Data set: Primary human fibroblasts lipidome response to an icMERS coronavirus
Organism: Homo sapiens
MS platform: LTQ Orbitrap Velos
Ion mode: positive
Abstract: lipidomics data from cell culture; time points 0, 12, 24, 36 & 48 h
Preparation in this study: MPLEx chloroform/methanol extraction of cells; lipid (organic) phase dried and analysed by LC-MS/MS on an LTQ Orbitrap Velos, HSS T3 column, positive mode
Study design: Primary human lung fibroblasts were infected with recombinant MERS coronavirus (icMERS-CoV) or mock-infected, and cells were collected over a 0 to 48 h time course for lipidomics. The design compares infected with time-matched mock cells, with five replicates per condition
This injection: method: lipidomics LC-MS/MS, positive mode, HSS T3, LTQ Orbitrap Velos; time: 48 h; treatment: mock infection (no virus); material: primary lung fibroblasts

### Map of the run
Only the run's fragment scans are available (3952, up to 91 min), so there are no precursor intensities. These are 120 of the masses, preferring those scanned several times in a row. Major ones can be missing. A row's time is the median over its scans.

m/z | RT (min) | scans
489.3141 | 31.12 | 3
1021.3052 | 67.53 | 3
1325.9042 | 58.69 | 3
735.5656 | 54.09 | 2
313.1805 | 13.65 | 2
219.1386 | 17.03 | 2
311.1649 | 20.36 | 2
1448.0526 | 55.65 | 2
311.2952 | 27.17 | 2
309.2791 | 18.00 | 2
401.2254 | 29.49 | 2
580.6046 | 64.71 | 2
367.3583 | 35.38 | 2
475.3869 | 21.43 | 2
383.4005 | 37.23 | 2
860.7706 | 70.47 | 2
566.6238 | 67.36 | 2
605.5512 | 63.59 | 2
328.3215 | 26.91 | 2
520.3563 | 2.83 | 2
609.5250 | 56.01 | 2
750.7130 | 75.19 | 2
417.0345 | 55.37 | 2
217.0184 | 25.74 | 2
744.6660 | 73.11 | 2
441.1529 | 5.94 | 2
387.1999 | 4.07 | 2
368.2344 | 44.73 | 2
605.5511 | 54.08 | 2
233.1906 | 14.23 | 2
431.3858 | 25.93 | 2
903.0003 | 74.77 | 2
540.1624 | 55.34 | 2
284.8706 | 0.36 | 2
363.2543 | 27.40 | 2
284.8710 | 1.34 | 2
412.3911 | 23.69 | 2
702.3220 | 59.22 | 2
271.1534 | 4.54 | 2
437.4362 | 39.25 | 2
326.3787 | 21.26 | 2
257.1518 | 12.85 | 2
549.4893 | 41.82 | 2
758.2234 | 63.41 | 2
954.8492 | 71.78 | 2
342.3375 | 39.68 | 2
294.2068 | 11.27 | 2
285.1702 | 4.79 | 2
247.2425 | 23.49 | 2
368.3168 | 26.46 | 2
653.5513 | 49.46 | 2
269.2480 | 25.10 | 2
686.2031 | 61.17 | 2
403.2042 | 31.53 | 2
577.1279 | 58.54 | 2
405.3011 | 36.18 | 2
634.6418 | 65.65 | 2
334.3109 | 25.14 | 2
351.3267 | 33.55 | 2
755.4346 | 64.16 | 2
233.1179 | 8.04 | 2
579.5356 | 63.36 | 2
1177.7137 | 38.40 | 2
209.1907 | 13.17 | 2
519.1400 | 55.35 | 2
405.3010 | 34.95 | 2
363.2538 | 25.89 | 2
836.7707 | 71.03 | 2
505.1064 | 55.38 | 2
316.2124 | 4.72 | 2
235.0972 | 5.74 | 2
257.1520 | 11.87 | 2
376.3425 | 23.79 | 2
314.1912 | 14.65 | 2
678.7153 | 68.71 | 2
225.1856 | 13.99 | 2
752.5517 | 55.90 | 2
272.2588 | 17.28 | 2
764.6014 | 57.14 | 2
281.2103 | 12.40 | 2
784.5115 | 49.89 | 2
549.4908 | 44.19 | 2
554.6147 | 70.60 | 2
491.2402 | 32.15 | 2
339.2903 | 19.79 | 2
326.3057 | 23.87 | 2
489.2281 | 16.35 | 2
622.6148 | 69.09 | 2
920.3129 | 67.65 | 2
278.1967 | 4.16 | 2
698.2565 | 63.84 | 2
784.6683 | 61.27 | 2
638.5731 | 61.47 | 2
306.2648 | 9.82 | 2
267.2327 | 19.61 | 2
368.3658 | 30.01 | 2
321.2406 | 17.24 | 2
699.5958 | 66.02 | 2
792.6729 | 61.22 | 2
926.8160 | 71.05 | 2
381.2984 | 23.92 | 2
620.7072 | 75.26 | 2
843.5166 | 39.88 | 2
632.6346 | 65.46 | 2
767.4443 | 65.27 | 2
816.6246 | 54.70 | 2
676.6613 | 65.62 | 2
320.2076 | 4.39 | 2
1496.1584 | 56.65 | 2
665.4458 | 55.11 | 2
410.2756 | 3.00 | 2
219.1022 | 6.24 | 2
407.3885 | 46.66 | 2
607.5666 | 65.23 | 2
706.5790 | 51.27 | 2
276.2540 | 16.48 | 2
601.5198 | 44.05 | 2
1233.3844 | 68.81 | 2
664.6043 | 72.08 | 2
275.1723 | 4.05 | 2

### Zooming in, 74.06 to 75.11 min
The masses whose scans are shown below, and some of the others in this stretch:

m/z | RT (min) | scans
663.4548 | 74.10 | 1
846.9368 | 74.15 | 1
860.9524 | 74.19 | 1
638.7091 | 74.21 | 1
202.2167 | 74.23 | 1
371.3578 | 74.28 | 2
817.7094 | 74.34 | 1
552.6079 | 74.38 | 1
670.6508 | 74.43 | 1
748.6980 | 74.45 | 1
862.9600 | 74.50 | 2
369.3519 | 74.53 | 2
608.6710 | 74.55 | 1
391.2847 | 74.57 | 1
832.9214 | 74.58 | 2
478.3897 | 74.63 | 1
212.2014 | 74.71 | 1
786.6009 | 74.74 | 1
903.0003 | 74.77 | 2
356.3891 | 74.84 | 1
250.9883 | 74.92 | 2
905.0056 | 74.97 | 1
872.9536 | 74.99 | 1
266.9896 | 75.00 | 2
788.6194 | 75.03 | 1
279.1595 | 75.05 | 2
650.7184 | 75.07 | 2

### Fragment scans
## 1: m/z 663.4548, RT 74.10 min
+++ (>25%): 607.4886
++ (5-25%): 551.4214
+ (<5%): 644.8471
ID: Composition C42H64O4P+; not identified further. This scan alone may not settle the call.

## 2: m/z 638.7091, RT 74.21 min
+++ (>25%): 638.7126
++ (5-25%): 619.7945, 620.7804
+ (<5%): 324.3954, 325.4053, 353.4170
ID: Likely inorganic or metal-containing ion.

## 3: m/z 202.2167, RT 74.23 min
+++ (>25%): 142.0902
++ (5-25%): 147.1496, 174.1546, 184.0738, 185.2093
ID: Ion formula probably C12H28NO+. Some main peaks are unassigned, so the spectrum may be mixed.

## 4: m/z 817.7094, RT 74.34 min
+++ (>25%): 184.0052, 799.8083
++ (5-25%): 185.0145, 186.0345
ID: Ion formula probably C47H96N2O6P+. What was isolated is the M+2 isotope of that ion.

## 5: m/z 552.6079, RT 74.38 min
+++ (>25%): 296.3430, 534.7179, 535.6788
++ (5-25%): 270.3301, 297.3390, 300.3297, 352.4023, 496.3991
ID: Ion formula probably C37H78NO+. This scan alone may not settle the call.

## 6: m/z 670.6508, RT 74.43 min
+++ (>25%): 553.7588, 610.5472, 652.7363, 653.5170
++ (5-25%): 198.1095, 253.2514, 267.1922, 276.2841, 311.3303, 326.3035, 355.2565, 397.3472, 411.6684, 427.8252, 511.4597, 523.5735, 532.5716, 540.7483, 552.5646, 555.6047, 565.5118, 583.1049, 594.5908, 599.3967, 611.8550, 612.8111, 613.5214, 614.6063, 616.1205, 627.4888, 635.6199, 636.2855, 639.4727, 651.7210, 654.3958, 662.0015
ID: Composition C45H84NO2+; not identified further. This scan alone may not settle the call. Some main peaks are unassigned, so the spectrum may be mixed.

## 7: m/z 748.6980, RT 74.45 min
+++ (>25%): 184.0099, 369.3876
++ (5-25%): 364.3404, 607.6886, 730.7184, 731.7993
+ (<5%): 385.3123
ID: Ion formula probably C51H90NO2+. This scan alone may not settle the call. Some main peaks are unassigned, so the spectrum may be mixed.

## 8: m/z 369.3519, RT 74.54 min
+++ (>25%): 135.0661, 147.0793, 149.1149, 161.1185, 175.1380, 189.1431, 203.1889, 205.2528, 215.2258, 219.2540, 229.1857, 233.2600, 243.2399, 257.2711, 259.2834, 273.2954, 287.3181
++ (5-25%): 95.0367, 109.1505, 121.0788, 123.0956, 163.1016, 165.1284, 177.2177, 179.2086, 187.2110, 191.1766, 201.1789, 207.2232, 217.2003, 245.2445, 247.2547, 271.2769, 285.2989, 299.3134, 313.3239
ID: Composition C27H45+; not identified further. This scan alone may not settle the call. Some main peaks are unassigned, so the spectrum may be mixed.

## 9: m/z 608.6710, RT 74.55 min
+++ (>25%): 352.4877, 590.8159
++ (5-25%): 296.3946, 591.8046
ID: Ion formula probably C41H86NO+. This scan alone may not settle the call.

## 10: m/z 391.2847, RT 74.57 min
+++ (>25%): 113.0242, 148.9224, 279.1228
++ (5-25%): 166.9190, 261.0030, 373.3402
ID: Ion formula probably C24H39O4+. This scan alone may not settle the call. Some main peaks are unassigned, so the spectrum may be mixed.

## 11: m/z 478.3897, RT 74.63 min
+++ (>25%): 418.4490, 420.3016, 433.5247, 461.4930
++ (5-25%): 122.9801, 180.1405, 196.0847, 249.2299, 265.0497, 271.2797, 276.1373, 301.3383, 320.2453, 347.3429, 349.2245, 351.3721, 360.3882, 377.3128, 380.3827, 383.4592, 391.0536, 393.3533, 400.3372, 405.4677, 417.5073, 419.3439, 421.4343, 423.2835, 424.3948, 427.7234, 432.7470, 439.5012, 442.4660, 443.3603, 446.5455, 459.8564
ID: Ion formula probably C29H52NO4+. This scan alone may not settle the call. Some main peaks are unassigned, so the spectrum may be mixed.

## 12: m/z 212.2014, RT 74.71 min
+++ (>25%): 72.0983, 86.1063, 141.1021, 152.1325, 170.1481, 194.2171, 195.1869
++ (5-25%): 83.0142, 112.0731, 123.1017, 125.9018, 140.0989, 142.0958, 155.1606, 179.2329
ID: Ion formula probably C13H26NO+. Some main peaks are unassigned, so the spectrum may be mixed.

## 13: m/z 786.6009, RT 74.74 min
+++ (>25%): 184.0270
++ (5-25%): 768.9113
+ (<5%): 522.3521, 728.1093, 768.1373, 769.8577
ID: Ion formula probably C44H85NO8P+.

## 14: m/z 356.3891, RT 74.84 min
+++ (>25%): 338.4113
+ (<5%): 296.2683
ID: Ion formula probably C23H50NO+. This scan alone may not settle the call. Some main peaks are unassigned, so the spectrum may be mixed.

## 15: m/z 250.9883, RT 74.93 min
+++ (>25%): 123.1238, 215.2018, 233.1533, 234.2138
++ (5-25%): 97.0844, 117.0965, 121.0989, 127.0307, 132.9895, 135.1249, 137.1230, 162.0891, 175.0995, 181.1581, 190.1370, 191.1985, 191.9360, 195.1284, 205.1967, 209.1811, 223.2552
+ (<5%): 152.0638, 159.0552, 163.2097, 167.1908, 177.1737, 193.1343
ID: Likely inorganic or metal-containing ion. This scan alone may not settle the call.

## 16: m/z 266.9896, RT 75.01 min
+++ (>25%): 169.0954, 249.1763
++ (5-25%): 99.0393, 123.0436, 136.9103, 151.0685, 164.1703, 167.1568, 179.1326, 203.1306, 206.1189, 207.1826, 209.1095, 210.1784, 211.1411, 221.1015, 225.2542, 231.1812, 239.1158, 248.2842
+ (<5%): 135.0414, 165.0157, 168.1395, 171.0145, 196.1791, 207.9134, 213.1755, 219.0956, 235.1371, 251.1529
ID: Likely inorganic or metal-containing ion. This scan alone may not settle the call.

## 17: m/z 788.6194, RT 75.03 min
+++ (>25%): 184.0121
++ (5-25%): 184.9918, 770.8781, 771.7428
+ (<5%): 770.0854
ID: Ion formula probably C44H87NO8P+. This scan alone may not settle the call.

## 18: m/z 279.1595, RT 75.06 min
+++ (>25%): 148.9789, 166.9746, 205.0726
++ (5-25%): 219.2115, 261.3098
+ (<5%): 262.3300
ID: Composition C16H23O4+; not identified further. This scan alone may not settle the call. Some main peaks are unassigned, so the spectrum may be mixed.

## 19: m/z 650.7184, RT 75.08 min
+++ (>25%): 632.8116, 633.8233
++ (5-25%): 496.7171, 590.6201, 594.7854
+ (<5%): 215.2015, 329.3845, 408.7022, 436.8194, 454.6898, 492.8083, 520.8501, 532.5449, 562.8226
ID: Likely inorganic or metal-containing ion.

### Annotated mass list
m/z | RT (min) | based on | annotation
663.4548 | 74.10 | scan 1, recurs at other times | probably C42H64O4P+ (perhaps background, or a peak's tail)
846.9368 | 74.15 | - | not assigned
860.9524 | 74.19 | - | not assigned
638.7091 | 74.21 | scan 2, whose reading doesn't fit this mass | not assigned
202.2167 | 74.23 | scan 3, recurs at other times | tentatively C12H28NO+ (the spectrum may be mixed) (perhaps background, or a peak's tail)
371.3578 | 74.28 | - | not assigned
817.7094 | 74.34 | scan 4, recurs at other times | perhaps an isotope peak of C47H96N2O6P+ (perhaps background, or a peak's tail)
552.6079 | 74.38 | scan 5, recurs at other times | tentatively C37H78NO+ (perhaps background, or a peak's tail)
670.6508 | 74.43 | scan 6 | probably C45H84NO2+ (the spectrum may be mixed)
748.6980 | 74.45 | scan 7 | tentatively C51H90NO2+ (the spectrum may be mixed)
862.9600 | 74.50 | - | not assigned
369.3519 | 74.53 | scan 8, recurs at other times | probably C27H45+ (the spectrum may be mixed) (perhaps background, or a peak's tail)
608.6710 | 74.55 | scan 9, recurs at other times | tentatively C41H86NO+ (perhaps background, or a peak's tail)
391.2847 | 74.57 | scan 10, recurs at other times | tentatively C24H39O4+ (the spectrum may be mixed) (perhaps background, or a peak's tail)
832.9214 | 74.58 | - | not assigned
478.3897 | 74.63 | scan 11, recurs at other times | tentatively C29H52NO4+ (the spectrum may be mixed) (perhaps background, or a peak's tail)
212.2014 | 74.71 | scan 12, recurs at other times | tentatively C13H26NO+ (the spectrum may be mixed) (perhaps background, or a peak's tail)
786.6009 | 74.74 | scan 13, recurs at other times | tentatively C44H85NO8P+ (perhaps background, or a peak's tail)
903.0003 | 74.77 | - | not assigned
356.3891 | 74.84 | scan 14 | tentatively C23H50NO+ (the spectrum may be mixed)
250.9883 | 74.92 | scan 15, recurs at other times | probably an inorganic or metal-containing ion (perhaps background, or a peak's tail)
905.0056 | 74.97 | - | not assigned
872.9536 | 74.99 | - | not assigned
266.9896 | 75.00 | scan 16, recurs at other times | probably an inorganic or metal-containing ion (perhaps background, or a peak's tail)
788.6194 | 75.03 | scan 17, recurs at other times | tentatively C44H87NO8P+ (perhaps background, or a peak's tail)
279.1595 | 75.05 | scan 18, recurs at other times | probably C16H23O4+ (the spectrum may be mixed) (perhaps background, or a peak's tail)
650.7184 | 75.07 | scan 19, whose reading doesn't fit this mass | not assigned